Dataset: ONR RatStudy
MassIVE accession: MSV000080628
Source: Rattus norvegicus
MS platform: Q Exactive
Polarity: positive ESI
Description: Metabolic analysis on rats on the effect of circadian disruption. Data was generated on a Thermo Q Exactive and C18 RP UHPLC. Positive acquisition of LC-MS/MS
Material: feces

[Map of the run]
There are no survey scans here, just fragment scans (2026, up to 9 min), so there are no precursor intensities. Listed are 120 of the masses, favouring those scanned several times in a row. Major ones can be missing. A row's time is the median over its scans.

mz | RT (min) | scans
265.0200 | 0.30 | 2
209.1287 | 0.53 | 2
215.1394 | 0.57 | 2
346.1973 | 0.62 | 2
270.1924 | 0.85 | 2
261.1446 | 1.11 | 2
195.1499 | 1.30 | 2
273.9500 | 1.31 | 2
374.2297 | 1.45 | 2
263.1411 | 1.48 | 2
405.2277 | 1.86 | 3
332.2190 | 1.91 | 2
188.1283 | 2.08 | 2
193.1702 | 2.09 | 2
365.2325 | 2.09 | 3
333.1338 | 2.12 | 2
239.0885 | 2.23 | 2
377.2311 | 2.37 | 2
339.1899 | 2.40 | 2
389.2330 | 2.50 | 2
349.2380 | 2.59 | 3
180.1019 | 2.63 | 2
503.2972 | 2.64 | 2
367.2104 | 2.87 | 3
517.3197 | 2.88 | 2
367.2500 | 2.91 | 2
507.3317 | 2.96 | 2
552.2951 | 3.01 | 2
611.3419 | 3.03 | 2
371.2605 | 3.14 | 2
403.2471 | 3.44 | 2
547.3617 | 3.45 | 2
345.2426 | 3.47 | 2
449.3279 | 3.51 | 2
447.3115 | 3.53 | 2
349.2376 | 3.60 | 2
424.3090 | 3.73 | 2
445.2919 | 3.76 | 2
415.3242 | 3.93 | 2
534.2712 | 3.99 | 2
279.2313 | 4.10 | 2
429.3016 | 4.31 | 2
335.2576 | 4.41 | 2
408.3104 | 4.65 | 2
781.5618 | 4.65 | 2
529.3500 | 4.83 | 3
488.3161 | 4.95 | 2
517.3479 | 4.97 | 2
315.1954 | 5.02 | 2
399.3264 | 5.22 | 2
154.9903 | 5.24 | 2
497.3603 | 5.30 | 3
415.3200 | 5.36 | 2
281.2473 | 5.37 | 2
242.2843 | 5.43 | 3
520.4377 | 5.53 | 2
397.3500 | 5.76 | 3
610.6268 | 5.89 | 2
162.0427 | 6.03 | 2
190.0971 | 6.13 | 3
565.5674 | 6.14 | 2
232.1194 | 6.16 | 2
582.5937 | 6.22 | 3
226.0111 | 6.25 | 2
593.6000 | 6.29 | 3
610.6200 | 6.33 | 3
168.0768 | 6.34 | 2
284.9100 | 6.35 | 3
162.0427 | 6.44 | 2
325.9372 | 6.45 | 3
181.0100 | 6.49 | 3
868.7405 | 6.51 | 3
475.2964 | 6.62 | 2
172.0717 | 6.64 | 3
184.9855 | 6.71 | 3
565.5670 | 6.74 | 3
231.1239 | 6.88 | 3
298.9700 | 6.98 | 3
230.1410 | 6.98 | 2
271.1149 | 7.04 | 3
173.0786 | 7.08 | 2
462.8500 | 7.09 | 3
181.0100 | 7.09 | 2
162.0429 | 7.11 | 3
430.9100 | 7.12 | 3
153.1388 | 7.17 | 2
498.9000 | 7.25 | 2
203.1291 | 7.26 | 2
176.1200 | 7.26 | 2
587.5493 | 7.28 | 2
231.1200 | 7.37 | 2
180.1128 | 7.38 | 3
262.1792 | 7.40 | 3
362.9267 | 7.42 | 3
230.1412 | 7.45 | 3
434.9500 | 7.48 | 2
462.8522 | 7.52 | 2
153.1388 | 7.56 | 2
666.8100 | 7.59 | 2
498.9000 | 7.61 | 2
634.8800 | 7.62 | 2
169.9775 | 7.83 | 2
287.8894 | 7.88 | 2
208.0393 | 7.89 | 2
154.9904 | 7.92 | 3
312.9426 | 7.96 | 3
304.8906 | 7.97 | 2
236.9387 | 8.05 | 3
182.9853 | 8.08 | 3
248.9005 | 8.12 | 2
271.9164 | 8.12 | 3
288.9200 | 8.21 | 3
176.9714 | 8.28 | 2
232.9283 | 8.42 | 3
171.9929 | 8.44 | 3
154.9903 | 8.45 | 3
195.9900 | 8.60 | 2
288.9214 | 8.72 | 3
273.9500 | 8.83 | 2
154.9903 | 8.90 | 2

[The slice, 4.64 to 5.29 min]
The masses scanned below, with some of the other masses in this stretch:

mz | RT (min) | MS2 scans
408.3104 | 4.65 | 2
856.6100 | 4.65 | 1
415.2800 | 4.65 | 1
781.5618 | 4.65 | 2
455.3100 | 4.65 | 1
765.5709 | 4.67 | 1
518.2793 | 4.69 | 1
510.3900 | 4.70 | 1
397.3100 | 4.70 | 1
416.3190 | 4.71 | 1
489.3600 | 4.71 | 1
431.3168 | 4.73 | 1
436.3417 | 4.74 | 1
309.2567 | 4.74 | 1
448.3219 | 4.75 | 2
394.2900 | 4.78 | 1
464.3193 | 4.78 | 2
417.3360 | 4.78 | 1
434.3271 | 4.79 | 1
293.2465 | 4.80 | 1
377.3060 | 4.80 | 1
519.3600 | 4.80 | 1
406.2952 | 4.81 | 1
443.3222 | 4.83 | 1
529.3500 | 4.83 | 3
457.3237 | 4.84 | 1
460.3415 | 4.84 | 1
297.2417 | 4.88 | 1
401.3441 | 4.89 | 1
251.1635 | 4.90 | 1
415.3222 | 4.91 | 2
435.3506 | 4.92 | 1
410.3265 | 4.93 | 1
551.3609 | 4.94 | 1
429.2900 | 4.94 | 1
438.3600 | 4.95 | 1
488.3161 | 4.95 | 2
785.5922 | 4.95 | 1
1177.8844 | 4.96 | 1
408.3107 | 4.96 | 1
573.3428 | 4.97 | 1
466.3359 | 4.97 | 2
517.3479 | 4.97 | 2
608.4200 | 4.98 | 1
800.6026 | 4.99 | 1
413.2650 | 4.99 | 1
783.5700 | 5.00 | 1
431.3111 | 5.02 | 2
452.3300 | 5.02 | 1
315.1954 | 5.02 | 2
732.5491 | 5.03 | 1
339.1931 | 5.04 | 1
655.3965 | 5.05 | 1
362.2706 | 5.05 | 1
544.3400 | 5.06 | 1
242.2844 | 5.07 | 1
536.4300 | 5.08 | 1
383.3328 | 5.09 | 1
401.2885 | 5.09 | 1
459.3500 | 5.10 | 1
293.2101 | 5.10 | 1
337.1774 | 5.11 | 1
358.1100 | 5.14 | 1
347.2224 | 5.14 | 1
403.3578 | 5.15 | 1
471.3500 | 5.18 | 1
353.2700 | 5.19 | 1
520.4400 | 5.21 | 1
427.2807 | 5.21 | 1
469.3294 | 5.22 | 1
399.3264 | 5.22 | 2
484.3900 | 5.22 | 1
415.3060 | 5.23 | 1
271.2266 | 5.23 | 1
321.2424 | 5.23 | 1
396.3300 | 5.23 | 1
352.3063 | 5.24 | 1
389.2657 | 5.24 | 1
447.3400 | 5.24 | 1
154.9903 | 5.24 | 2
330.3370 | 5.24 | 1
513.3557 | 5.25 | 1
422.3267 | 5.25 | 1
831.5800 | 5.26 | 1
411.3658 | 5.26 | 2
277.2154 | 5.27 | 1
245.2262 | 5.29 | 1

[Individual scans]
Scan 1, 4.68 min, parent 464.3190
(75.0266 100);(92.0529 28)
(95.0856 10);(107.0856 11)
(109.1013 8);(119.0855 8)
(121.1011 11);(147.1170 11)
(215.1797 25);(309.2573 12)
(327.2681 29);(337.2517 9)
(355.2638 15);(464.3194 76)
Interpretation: Likely formula C27H45NO3S ([M+H]+, ion C27H46NO3S+).
Peaks:
464.3194: C27H46NO3S+ (precursor)
355.2638: C24H35O2+
337.2517: C24H33O+
327.2681: C23H35O+ loss of C4H11NO2S
309.2573: C23H33+
215.1797: C16H23+
147.1170: C11H15+
121.1011: C9H13+
119.0855: C9H11+
109.1013: C8H13+
107.0856: C8H11+
95.0856: C7H11+
92.0529: C3H10NS+
75.0266: C3H7S+
Chance of each structure for C27H45NO3S [M+H]+:
CSCCNC(=O)CCC(C)C1CCC2C3CCC4CC(O)CCC4(C)C3CC(=O)C12C (in silico) (12%)
not listed (88%)

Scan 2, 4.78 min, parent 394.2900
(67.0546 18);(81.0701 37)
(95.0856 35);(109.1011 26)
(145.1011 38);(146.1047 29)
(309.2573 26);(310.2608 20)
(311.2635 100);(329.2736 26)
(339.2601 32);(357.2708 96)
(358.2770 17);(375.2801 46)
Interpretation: Small ions: 145.1011 C11H13+, 109.1011 C8H13+, 95.0856 C7H11+, 81.0701 C6H9+, 67.0546 C5H7+.

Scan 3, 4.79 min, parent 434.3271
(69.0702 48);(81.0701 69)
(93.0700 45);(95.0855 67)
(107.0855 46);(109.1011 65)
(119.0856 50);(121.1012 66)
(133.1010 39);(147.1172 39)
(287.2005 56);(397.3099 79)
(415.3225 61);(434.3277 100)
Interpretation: Composition C26H44NO4+; not identified further.
Peaks:
434.3277: C26H44NO4+ (precursor)
287.2005: C19H27O2+ loss of C7H17NO2
147.1172: C11H15+
133.1010: C10H13+
121.1012: C9H13+
119.0856: C9H11+
109.1011: C8H13+
107.0855: C8H11+
95.0855: C7H11+
93.0700: C7H9+
81.0701: C6H9+
69.0702: C5H9+

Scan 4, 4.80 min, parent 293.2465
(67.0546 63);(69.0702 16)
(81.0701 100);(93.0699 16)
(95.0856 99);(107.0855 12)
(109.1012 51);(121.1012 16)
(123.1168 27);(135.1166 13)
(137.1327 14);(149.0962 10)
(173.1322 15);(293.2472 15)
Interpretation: Tentatively the lipid FA 18:3 methyl ester (C19H32O2, [M+H]+).
Peaks:
293.2472: C19H33O2+ (precursor)
149.0962: C10H13O+ loss of C9H20O
137.1327: C10H17+ loss of C9H16O2
135.1166: C10H15+ loss of C9H18O2
123.1168: C9H15+ loss of C10H18O2
121.1012: C9H13+ loss of C10H20O2
109.1012: C8H13+ loss of C11H20O2
107.0855: C8H11+ loss of C11H22O2
95.0856: C7H11+ loss of C12H22O2
93.0699: C7H9+
81.0701: C6H9+
69.0702: C5H9+
67.0546: C5H7+

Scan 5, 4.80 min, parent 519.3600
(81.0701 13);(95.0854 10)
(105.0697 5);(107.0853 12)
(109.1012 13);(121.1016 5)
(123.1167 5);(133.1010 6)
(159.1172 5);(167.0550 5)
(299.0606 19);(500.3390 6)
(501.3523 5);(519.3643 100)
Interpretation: Small ions: 159.1172 C12H15+, 133.1010 C10H13+, 123.1167 C9H15+, 121.1016 C9H13+, 109.1012 C8H13+, 107.0853 C8H11+, 105.0697 C8H9+, 95.0854 C7H11+, 81.0701 C6H9+.

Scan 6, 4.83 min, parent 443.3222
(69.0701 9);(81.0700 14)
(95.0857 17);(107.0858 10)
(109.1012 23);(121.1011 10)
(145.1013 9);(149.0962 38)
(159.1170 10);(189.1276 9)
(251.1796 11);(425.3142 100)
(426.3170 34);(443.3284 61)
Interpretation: Small ions: 159.1170 C12H15+, 145.1013 C11H13+, 121.1011 C9H13+, 109.1012 C8H13+, 107.0858 C8H11+, 95.0857 C7H11+, 81.0700 C6H9+, 69.0701 C5H9+.

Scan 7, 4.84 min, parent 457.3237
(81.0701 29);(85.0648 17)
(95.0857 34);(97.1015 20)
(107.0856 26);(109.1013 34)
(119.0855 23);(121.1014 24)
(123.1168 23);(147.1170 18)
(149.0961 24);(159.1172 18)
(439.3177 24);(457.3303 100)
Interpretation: Candidate ion formulas, none certain: C29H46O2P+ 0.11. Small ions: 159.1172 C12H15+, 147.1170 C11H15+, 123.1168 C9H15+, 121.1014 C9H13+, 119.0855 C9H11+, 109.1013 C8H13+, 107.0856 C8H11+, 97.1015 C7H13+, 95.0857 C7H11+, 81.0701 C6H9+.

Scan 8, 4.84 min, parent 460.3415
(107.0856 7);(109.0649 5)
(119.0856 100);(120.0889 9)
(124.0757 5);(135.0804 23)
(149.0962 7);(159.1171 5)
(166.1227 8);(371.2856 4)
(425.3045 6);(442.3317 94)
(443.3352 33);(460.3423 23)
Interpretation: Composition C28H46NO4+; not identified further.
Peaks:
460.3423: C28H46NO4+ (precursor)
442.3317: C28H44NO3+ loss of H2O
425.3045: C28H41O3+ loss of H2O + NH3
166.1227: C10H16NO+
159.1171: C12H15+
149.0962: C10H13O+
135.0804: C9H11O+
124.0757: C7H10NO+
119.0856: C9H11+
109.0649: C7H9O+
107.0856: C8H11+

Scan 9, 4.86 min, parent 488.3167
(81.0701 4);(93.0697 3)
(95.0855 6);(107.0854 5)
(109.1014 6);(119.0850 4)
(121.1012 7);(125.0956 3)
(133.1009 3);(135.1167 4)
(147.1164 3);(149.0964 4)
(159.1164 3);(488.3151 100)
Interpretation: [M+Na]+ of C27H47NO3S; a weak lead is CSCCNC(=O)CCC(C)C1CCC2C3CCC4CC(O)CCC4(C)C3CC(O)C12C or something close to it. Class: Steroids and steroid derivatives. This ion alone may not settle the call.
Peaks:
488.3151: C27H47NNaO3S+ (precursor)
159.1164: C12H15+
149.0964: C10H13O+
147.1164: C11H15+
135.1167: C10H15+
133.1009: C10H13+
125.0956: C8H13O+
121.1012: C9H13+
119.0850: C9H11+
109.1014: C8H13+
107.0854: C8H11+
95.0855: C7H11+
93.0697: C7H9+
81.0701: C6H9+

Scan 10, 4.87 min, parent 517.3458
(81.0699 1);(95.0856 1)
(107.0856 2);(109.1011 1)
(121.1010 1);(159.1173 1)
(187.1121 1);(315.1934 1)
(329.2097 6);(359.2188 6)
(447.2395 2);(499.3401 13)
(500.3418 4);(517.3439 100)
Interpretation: Small ions: 159.1173 C12H15+, 121.1010 C9H13+, 109.1011 C8H13+, 107.0856 C8H11+, 95.0856 C7H11+, 81.0699 C6H9+.

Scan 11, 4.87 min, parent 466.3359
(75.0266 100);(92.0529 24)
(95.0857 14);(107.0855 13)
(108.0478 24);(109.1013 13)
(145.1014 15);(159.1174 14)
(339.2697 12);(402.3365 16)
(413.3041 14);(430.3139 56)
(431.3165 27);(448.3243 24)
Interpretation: Comes out with scan 9, and the two masses fit one molecule, C27H47NO3S, as [M+Na]+ there and [M+H]+ here. The ion is then C27H48NO3S+.
Peaks:
448.3243: C27H46NO2S+ loss of H2O
430.3139: C27H44NOS+ loss of 2 H2O
402.3365: C26H44NO2+ loss of CH4OS
159.1174: C12H15+
145.1014: C11H13+
109.1013: C8H13+
108.0478: C3H10NOS+
107.0855: C8H11+
95.0857: C7H11+
92.0529: C3H10NS+
75.0266: C3H7S+
Chance of each structure for C27H47NO3S [M+H]+:
CSCCNC(=O)CCC(C)C1CCC2C3CCC4CC(O)CCC4(C)C3CC(O)C12C (16%)
CSCCNC(=O)CCC(C)C1CCC2C3C(O)CC4CC(O)CCC4(C)C3CCC12C (11%)
CSCCNC(=O)CCC(C)C1CCC2C3CC(O)C4CC(O)CCC4(C)C3CCC12C (in silico) (3%)
not listed (70%)

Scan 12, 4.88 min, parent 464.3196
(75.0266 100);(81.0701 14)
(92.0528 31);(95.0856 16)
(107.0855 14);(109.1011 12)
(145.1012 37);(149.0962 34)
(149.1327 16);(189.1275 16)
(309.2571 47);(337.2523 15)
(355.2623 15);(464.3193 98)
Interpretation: Tentative composition C27H46NO3S+.
Peaks:
464.3193: C27H46NO3S+ (precursor)
355.2623: C24H35O2+
337.2523: C24H33O+
309.2571: C23H33+
189.1275: C13H17O+
149.1327: C11H17+
149.0962: C10H13O+
145.1012: C11H13+
109.1011: C8H13+
107.0855: C8H11+
95.0856: C7H11+
92.0528: C3H10NS+
81.0701: C6H9+
75.0266: C3H7S+

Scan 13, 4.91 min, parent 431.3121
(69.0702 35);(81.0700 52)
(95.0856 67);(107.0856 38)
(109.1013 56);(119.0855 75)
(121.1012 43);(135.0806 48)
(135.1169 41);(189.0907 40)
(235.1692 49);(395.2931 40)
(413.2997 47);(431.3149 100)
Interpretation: Composition C27H43O4+; not identified further. Class: Steroids and steroid derivatives.
Peaks:
431.3149: C27H43O4+ (precursor)
395.2931: C27H39O2+ loss of 2 H2O
235.1692: C15H23O2+ loss of C12H20O2
189.0907: C12H13O2+
135.1169: C10H15+
135.0806: C9H11O+
121.1012: C9H13+
119.0855: C9H11+
109.1013: C8H13+
107.0856: C8H11+
95.0856: C7H11+
81.0700: C6H9+
69.0702: C5H9+

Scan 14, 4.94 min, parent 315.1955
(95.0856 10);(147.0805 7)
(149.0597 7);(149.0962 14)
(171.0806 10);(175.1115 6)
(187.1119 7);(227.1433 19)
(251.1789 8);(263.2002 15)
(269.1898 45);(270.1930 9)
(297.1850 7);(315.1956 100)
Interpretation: Composition C20H27O3+; not identified further. Class: Prenol lipids.
Peaks:
315.1956: C20H27O3+ (precursor)
297.1850: C20H25O2+ loss of H2O
269.1898: C19H25O+ loss of CH2O2
251.1789: C19H23+ loss of CH2O2 + H2O
227.1433: C16H19O+ loss of C4H8O2
187.1119: C13H15O+ loss of C7H12O2
175.1115: C12H15O+ loss of C8H12O2
171.0806: C12H11O+ loss of C8H16O2
149.0962: C10H13O+ loss of C10H14O2
149.0597: C9H9O2+ loss of C11H18O
147.0805: C10H11O+ loss of C10H16O2
95.0856: C7H11+

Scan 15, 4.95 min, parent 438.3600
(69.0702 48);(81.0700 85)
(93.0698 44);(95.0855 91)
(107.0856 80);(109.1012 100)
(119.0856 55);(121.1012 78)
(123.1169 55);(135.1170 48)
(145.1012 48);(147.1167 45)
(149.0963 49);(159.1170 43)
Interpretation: Likely formula C26H44O4 ([M+NH4]+, ion C26H48NO4+).
Peaks:
159.1170: C12H15+
149.0963: C10H13O+
147.1167: C11H15+
145.1012: C11H13+
135.1170: C10H15+
123.1169: C9H15+
121.1012: C9H13+
119.0856: C9H11+
109.1012: C8H13+
107.0856: C8H11+
95.0855: C7H11+
93.0698: C7H9+
81.0700: C6H9+
69.0702: C5H9+

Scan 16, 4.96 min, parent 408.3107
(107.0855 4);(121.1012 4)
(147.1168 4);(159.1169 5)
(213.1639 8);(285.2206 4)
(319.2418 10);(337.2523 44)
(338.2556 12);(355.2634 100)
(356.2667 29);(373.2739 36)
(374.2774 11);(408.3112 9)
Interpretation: Composition C24H42NO4+; not identified further. Class: Steroids and steroid derivatives.
Peaks:
408.3112: C24H42NO4+ (precursor)
373.2739: C24H37O3+ loss of H2O + NH3
355.2634: C24H35O2+ loss of 2 H2O + NH3
337.2523: C24H33O+
319.2418: C24H31+
213.1639: C16H21+
159.1169: C12H15+
147.1168: C11H15+
121.1012: C9H13+
107.0855: C8H11+

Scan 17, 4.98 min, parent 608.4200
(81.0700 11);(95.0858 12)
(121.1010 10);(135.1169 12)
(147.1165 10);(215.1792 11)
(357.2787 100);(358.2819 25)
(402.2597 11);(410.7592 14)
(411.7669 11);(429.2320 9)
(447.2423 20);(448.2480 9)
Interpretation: Small ions: 147.1165 C11H15+, 135.1169 C10H15+, 121.1010 C9H13+, 95.0858 C7H11+, 81.0700 C6H9+.

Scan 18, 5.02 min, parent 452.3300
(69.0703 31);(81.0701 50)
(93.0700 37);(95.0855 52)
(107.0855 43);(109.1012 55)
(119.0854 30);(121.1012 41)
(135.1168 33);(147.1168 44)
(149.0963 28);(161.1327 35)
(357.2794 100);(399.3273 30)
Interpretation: Small ions: 161.1327 C12H17+, 147.1168 C11H15+, 135.1168 C10H15+, 121.1012 C9H13+, 119.0854 C9H11+, 109.1012 C8H13+, 107.0855 C8H11+, 95.0855 C7H11+, 93.0700 C7H9+, 81.0701 C6H9+, 69.0703 C5H9+.

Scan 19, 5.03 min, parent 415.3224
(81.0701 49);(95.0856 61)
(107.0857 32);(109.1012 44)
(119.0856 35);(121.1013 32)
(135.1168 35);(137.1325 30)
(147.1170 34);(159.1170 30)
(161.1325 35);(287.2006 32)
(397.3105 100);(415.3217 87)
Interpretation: Composition C27H43O3+; not identified further. Class: Steroids and steroid derivatives.
Peaks:
415.3217: C27H43O3+ (precursor)
397.3105: C27H41O2+ loss of H2O
287.2006: C19H27O2+ loss of C8H16O
161.1325: C12H17+
159.1170: C12H15+
147.1170: C11H15+
137.1325: C10H17+
135.1168: C10H15+
121.1013: C9H13+
119.0856: C9H11+
109.1012: C8H13+
107.0857: C8H11+
95.0856: C7H11+
81.0701: C6H9+

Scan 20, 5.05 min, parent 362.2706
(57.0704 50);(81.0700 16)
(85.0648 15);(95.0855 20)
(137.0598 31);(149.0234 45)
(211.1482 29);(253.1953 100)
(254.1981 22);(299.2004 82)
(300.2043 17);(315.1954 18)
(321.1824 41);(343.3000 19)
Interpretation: Likely formula C22H32O3 ([M+NH4]+, ion C22H36NO3+). Class: Prenol lipids.
Peaks:
299.2004: C20H27O2+
253.1953: C19H25+
149.0234: C8H5O3+
137.0598: C8H9O2+
95.0855: C7H11+
85.0648: C5H9O+
81.0700: C6H9+
57.0704: C4H9+
Chance of each structure for C22H32O3 [M+NH4]+:
7beta-ethoxycallitirisic acid, CCOC1CC2C(C)(C(=O)O)CCCC2(C)c2ccc(C(C)C)cc21 (23%)
CCOC(=O)C1(C)CCCC2(C)c3ccc(C(C)C)cc3C(O)CC12 (7%)
not listed (70%)

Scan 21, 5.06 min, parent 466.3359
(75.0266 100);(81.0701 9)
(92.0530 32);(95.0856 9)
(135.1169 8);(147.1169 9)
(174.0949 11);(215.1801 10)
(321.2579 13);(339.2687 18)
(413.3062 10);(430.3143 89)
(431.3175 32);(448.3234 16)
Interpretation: This mass peaks at the same time as that of scan 9, and together they fit one molecule, C27H47NO3S, as [M+Na]+ there and [M+H]+ here. That would make the ion C27H48NO3S+.
Peaks:
430.3143: C27H44NOS+ loss of 2 H2O
339.2687: C24H35O+
321.2579: C24H33+
215.1801: C16H23+
174.0949: C8H16NOS+
147.1169: C11H15+
135.1169: C10H15+
95.0856: C7H11+
92.0530: C3H10NS+
81.0701: C6H9+
75.0266: C3H7S+

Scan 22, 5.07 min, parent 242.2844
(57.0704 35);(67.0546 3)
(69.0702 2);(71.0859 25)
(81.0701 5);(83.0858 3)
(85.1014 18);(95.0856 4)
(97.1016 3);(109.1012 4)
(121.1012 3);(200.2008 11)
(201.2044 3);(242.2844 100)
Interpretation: Composition C16H36N+; not identified further. Class: Organonitrogen compounds.
Peaks:
242.2844: C16H36N+ (precursor)
97.1016: C7H13+
85.1014: C6H13+ loss of C10H23N
83.0858: C6H11+
71.0859: C5H11+ loss of C11H25N
69.0702: C5H9+
57.0704: C4H9+ loss of C12H27N

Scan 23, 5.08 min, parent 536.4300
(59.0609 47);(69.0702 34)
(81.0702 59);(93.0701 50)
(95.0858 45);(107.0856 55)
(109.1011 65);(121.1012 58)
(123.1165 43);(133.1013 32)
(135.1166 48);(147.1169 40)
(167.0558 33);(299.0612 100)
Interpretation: Small ions: 147.1169 C11H15+, 135.1166 C10H15+, 133.1013 C10H13+, 123.1165 C9H15+, 121.1012 C9H13+, 109.1011 C8H13+, 107.0856 C8H11+, 95.0858 C7H11+, 93.0701 C7H9+, 81.0702 C6H9+, 69.0702 C5H9+, 59.0609 C2H7N2+.

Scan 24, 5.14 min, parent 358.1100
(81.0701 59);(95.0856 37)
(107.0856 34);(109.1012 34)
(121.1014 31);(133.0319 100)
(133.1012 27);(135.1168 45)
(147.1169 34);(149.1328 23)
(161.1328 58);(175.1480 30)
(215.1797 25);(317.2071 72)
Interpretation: Small ions: 161.1328 C12H17+, 149.1328 C11H17+, 147.1169 C11H15+, 135.1168 C10H15+, 133.1012 C10H13+, 121.1014 C9H13+, 109.1012 C8H13+, 107.0856 C8H11+, 95.0856 C7H11+, 81.0701 C6H9+.

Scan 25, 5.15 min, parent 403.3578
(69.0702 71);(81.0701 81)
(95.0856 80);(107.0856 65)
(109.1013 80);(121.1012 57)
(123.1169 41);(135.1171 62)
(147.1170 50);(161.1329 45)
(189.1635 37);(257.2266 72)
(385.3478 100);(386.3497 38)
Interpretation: Composition C27H47O2+; not identified further. Class: Steroids and steroid derivatives.
Peaks:
385.3478: C27H45O+ loss of H2O
257.2266: C19H29+ loss of C8H18O2
189.1635: C14H21+
161.1329: C12H17+
147.1170: C11H15+
135.1171: C10H15+
123.1169: C9H15+
121.1012: C9H13+
109.1013: C8H13+
107.0856: C8H11+
95.0856: C7H11+
81.0701: C6H9+
69.0702: C5H9+

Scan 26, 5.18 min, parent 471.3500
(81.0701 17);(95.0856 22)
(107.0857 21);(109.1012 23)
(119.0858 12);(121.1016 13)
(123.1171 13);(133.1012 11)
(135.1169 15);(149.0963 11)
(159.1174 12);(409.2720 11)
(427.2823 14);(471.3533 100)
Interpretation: Tentative: enoxolone (C30H46O4, [M+H]+), CC1(C(=O)O)CCC2(C)CCC3(C)C(=CC(=O)C4C5(C)CCC(O)C(C)(C)C5CCC43C)C2C1, or a close isomer. Alternative with the same formula: CC1(C(=O)O)CCC2(C)CCC3(C)C(=C2C1)CC(=O)C1C2(C)CCC(O)C(C)(C)C2CCC13C.
Peaks:
159.1174: C12H15+
149.0963: C10H13O+
135.1169: C10H15+
133.1012: C10H13+
123.1171: C9H15+
121.1016: C9H13+
119.0858: C9H11+
109.1012: C8H13+
107.0857: C8H11+
95.0856: C7H11+
81.0701: C6H9+

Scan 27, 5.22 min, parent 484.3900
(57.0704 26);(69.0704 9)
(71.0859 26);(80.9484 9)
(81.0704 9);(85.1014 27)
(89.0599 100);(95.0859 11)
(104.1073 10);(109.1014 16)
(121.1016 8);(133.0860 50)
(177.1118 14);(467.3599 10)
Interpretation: Candidate ion formulas, none certain: C23H55N3O5P+ 0.18. Small ions: 121.1016 C9H13+, 109.1014 C8H13+, 104.1073 C5H14NO+, 95.0859 C7H11+, 89.0599 C4H9O2+, 85.1014 C6H13+, 81.0704 C6H9+, 71.0859 C5H11+, 69.0704 C5H9+, 57.0704 C4H9+. Often a marker: 89.0599 (polyethylene glycol unit); isomers are possible.

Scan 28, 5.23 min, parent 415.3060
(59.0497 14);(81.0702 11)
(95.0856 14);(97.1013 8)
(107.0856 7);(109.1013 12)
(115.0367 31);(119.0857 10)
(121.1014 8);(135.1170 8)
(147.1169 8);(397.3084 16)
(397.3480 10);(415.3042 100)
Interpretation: Small ions: 147.1169 C11H15+, 135.1170 C10H15+, 121.1014 C9H13+, 119.0857 C9H11+, 109.1013 C8H13+, 107.0856 C8H11+, 97.1013 C7H13+, 95.0856 C7H11+, 81.0702 C6H9+, 59.0497 C3H7O+.

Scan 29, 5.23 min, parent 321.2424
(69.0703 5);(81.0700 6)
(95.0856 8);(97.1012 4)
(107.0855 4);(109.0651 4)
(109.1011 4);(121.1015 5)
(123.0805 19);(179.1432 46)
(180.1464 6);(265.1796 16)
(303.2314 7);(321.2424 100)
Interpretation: Tentatively the lipid FA 20:4;O (C20H32O3, [M+H]+).
Peaks:
321.2424: C20H33O3+ (precursor)
303.2314: C20H31O2+ loss of H2O
265.1796: C16H25O3+ loss of C4H8
179.1432: C12H19O+ loss of C8H14O2
123.0805: C8H11O+ loss of C12H22O2
121.1015: C9H13+
109.1011: C8H13+
109.0651: C7H9O+
107.0855: C8H11+
97.1012: C7H13+
95.0856: C7H11+
81.0700: C6H9+
69.0703: C5H9+

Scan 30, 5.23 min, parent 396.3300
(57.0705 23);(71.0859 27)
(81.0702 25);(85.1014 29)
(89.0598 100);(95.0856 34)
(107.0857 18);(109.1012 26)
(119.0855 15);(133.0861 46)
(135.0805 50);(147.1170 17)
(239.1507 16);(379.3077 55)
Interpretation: Likely formula C20H42O6 ([M+NH4]+, ion C20H46NO6+). Class: Organooxygen compounds. A better scan would help confirm this.
Peaks:
379.3077: C20H43O6+ loss of NH3
239.1507: C10H23O6+ loss of C10H23N
147.1170: C11H15+
135.0805: C9H11O+
133.0861: C6H13O3+
119.0855: C9H11+
109.1012: C8H13+
107.0857: C8H11+
95.0856: C7H11+
89.0598: C4H9O2+
85.1014: C6H13+
81.0702: C6H9+
71.0859: C5H11+
57.0705: C4H9+
Chance of each structure for C20H42O6 [M+NH4]+:
2-[2-[2-[2-(2-decoxyethoxy)ethoxy]ethoxy]ethoxy]ethanol, CCCCCCCCCCOCCOCCOCCOCCOCCO (12%)
CCCCCCC(C)CCOCCOCCOCCOCCOCCO (3%)
CCCCCCCC(C)COCCOCCOCCOCCOCCO (3%)
not listed (82%)

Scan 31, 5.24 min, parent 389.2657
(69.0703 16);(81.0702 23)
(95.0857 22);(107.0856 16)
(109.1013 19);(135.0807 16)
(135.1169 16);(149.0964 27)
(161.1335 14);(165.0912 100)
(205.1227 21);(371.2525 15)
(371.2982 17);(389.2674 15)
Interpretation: Likely formula C24H36O4 ([M+H]+, ion C24H37O4+).
Peaks:
389.2674: C24H37O4+ (precursor)
205.1227: C13H17O2+ loss of C11H20O2
165.0912: C10H13O2+
161.1335: C12H17+
149.0964: C10H13O+
135.1169: C10H15+
135.0807: C9H11O+
109.1013: C8H13+
107.0856: C8H11+
95.0857: C7H11+
81.0702: C6H9+
69.0703: C5H9+
Chance of each structure for C24H36O4 [M+H]+:
CC(=CCCC(C)CCCC1(C)CCc2c(C)c(O)c(C)c(C)c2O1)C(=O)O (in silico) (11%)
not listed (89%)

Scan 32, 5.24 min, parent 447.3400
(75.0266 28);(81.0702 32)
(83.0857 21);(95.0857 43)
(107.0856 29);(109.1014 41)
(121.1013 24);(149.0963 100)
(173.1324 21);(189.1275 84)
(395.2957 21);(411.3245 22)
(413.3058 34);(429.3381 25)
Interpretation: Candidate ion formulas, none certain: C23H47N2O6+ 0.09. Small ions: 173.1324 C13H17+, 121.1013 C9H13+, 109.1014 C8H13+, 107.0856 C8H11+, 95.0857 C7H11+, 83.0857 C6H11+, 81.0702 C6H9+.

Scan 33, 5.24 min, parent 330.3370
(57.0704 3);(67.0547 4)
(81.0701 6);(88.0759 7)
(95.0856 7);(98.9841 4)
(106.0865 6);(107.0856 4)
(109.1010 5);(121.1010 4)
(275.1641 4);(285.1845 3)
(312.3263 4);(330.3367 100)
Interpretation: Tentative composition C20H44NO2+.
Peaks:
330.3367: C20H44NO2+ (precursor)
312.3263: C20H42NO+ loss of H2O
121.1010: C9H13+
109.1010: C8H13+
107.0856: C8H11+
106.0865: C4H12NO2+
95.0856: C7H11+
88.0759: C4H10NO+
81.0701: C6H9+
67.0547: C5H7+
57.0704: C4H9+

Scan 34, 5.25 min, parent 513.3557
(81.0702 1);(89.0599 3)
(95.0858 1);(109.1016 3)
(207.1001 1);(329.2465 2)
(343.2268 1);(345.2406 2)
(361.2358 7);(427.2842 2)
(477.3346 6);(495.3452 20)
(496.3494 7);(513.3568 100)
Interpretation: Tentative composition C32H49O5+. A better scan would help confirm this.
Peaks:
513.3568: C32H49O5+ (precursor)
495.3452: C32H47O4+ loss of H2O
477.3346: C32H45O3+ loss of 2 H2O
427.2842: C27H39O4+ loss of C5H10O
361.2358: C22H33O4+ loss of C10H16O
345.2406: C22H33O3+ loss of C10H16O2
343.2268: C22H31O3+ loss of C10H18O2
329.2465: C22H33O2+ loss of C10H16O3
109.1016: C8H13+
95.0858: C7H11+
81.0702: C6H9+

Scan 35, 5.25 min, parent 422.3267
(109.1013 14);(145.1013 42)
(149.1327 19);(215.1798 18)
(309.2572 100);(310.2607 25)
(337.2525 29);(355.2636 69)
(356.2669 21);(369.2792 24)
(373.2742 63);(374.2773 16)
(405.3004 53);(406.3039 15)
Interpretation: Composition C25H44NO4+; not identified further. Class: Steroids and steroid derivatives.
Peaks:
405.3004: C25H41O4+ loss of NH3
373.2742: C24H37O3+
369.2792: C25H37O2+ loss of 2 H2O + NH3
355.2636: C24H35O2+
337.2525: C24H33O+
309.2572: C23H33+
215.1798: C16H23+
149.1327: C11H17+
145.1013: C11H13+
109.1013: C8H13+

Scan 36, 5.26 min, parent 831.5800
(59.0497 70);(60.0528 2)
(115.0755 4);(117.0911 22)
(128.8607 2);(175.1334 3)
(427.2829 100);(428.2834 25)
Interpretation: [2M+Na]+ of C25H40O4; a weak lead is methyl (3alpha)-3-hydroxy-12-oxocholan-24-oate, COC(=O)CCC(C)C1CCC2C3CCC4CC(O)CCC4(C)C3CC(=O)C12C or something close to it. This ion alone may not settle the call.
Peaks:
117.0911: C6H13O2+
59.0497: C3H7O+

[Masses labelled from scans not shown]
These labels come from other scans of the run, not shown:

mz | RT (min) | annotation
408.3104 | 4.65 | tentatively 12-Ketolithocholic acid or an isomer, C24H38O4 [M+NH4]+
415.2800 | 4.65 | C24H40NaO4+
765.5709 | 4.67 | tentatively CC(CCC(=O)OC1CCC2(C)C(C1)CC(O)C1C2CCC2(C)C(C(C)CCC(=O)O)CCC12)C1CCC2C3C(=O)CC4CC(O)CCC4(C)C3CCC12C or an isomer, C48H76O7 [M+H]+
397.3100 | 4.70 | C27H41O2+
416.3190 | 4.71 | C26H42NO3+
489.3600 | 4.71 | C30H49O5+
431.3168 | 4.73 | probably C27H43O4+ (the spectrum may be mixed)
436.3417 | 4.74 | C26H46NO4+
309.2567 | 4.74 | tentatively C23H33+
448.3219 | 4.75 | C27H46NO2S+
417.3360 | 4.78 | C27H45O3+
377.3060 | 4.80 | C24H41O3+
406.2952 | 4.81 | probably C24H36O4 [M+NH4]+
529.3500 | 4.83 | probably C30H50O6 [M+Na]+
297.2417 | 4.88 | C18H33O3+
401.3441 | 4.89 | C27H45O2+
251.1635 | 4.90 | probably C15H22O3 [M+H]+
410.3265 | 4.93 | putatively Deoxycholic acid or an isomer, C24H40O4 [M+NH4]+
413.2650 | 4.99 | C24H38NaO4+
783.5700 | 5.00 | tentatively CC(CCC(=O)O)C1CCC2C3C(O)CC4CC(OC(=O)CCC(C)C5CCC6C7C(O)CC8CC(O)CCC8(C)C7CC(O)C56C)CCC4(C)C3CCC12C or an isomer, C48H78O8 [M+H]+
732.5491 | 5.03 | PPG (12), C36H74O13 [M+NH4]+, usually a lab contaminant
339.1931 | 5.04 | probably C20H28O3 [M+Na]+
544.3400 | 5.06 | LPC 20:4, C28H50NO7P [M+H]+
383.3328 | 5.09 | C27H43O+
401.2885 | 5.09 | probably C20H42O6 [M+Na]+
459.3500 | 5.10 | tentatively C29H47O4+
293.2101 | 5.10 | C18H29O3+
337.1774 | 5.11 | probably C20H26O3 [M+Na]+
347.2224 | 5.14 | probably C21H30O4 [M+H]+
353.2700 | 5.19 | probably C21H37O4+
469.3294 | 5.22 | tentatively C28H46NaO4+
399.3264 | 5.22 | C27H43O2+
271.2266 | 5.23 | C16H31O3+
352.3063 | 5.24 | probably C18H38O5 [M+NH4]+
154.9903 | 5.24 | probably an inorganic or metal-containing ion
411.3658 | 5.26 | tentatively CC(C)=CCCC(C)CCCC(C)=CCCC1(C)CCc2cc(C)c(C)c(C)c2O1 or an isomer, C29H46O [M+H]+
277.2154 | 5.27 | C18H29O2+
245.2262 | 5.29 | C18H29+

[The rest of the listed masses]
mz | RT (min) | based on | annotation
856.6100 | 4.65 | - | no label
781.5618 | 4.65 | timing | probably [2M+H]+ of the molecule that gives 408.3104 (tentatively 12-Ketolithocholic acid or an isomer)
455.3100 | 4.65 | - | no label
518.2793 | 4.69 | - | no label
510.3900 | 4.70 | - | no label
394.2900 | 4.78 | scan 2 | no label
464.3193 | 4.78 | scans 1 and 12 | probably C27H45NO3S [M+H]+
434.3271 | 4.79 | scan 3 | C26H44NO4+
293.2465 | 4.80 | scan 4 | tentatively FA 18:3 methyl ester, C19H32O2 [M+H]+
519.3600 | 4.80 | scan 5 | no label
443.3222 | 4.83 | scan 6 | no label
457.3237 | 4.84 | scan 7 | no label
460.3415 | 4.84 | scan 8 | C28H46NO4+
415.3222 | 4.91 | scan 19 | C27H43O3+
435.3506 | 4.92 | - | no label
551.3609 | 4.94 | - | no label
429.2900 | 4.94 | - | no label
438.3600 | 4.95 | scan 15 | probably C26H44O4 [M+NH4]+
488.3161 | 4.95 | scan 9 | tentatively CSCCNC(=O)CCC(C)C1CCC2C3CCC4CC(O)CCC4(C)C3CC(O)C12C or an isomer, C27H47NO3S [M+Na]+
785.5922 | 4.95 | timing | probably [2M+H]+ of the molecule that gives 410.3265 (putatively Deoxycholic acid or an isomer)
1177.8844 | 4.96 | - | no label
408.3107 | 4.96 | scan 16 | C24H42NO4+
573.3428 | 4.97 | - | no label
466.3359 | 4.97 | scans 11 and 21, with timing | probably [M+H]+ of the molecule that gives 488.3161 (C27H47NO3S)
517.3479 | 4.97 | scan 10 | no label
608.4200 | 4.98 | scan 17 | no label
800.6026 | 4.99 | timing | probably [M+NH4]+ of the molecule that gives 783.5700 (C48H78O8)
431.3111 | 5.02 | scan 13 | C27H43O4+
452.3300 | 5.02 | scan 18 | no label
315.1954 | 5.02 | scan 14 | C20H27O3+
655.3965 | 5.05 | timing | probably [2M+Na]+ of the molecule that gives 339.1931 (C20H28O3)
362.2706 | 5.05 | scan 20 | probably C22H32O3 [M+NH4]+
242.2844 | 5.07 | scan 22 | C16H36N+
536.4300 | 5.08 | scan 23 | no label
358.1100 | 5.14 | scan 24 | no label
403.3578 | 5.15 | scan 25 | C27H47O2+
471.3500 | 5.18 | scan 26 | tentatively enoxolone or an isomer, C30H46O4 [M+H]+
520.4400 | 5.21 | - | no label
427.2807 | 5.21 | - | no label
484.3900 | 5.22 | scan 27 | no label
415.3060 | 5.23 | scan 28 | no label
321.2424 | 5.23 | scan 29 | tentatively FA 20:4;O, C20H32O3 [M+H]+
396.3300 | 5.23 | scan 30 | probably C20H42O6 [M+NH4]+
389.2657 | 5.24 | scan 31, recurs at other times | probably C24H36O4 [M+H]+ (perhaps background, or a peak's tail)
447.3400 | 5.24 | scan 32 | no label
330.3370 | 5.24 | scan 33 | tentatively C20H44NO2+
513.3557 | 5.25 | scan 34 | tentatively C32H49O5+
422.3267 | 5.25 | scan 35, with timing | probably [M+NH4]+ of the molecule that gives 831.5800 (C25H40O4)
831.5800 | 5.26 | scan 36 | tentatively methyl (3alpha)-3-hydroxy-12-oxocholan-24-oate or an isomer, C25H40O4 [2M+Na]+

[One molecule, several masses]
- At 4.65 min, 2 masses probably come from one molecule, tentatively 12-Ketolithocholic acid or an isomer (C24H38O4): 408.3104 [M+NH4]+ and 781.5618 [2M+H]+.
- At 4.93 min, 2 masses probably come from one molecule, putatively Deoxycholic acid or an isomer (C24H40O4): 410.3265 [M+NH4]+ and 785.5922 [2M+H]+.
- At 4.95 min, 2 masses probably come from one molecule, tentatively CSCCNC(=O)CCC(C)C1CCC2C3CCC4CC(O)CCC4(C)C3CC(O)C12C or an isomer (C27H47NO3S): 488.3161 [M+Na]+ and 466.3359 [M+H]+.
- At 5.00 min, 2 masses probably come from one molecule, tentatively CC(CCC(=O)O)C1CCC2C3C(O)CC4CC(OC(=O)CCC(C)C5CCC6C7C(O)CC8CC(O)CCC8(C)C7CC(O)C56C)CCC4(C)C3CCC12C or an isomer (C48H78O8): 783.5700 [M+H]+ and 800.6026 [M+NH4]+.
- At 5.04 min, 2 masses probably come from one molecule, C20H28O3: 339.1931 [M+Na]+ and 655.3965 [2M+Na]+.
- At 5.26 min, 2 masses probably come from one molecule, tentatively methyl (3alpha)-3-hydroxy-12-oxocholan-24-oate or an isomer (C25H40O4): 831.5800 [2M+Na]+ and 422.3267 [M+NH4]+.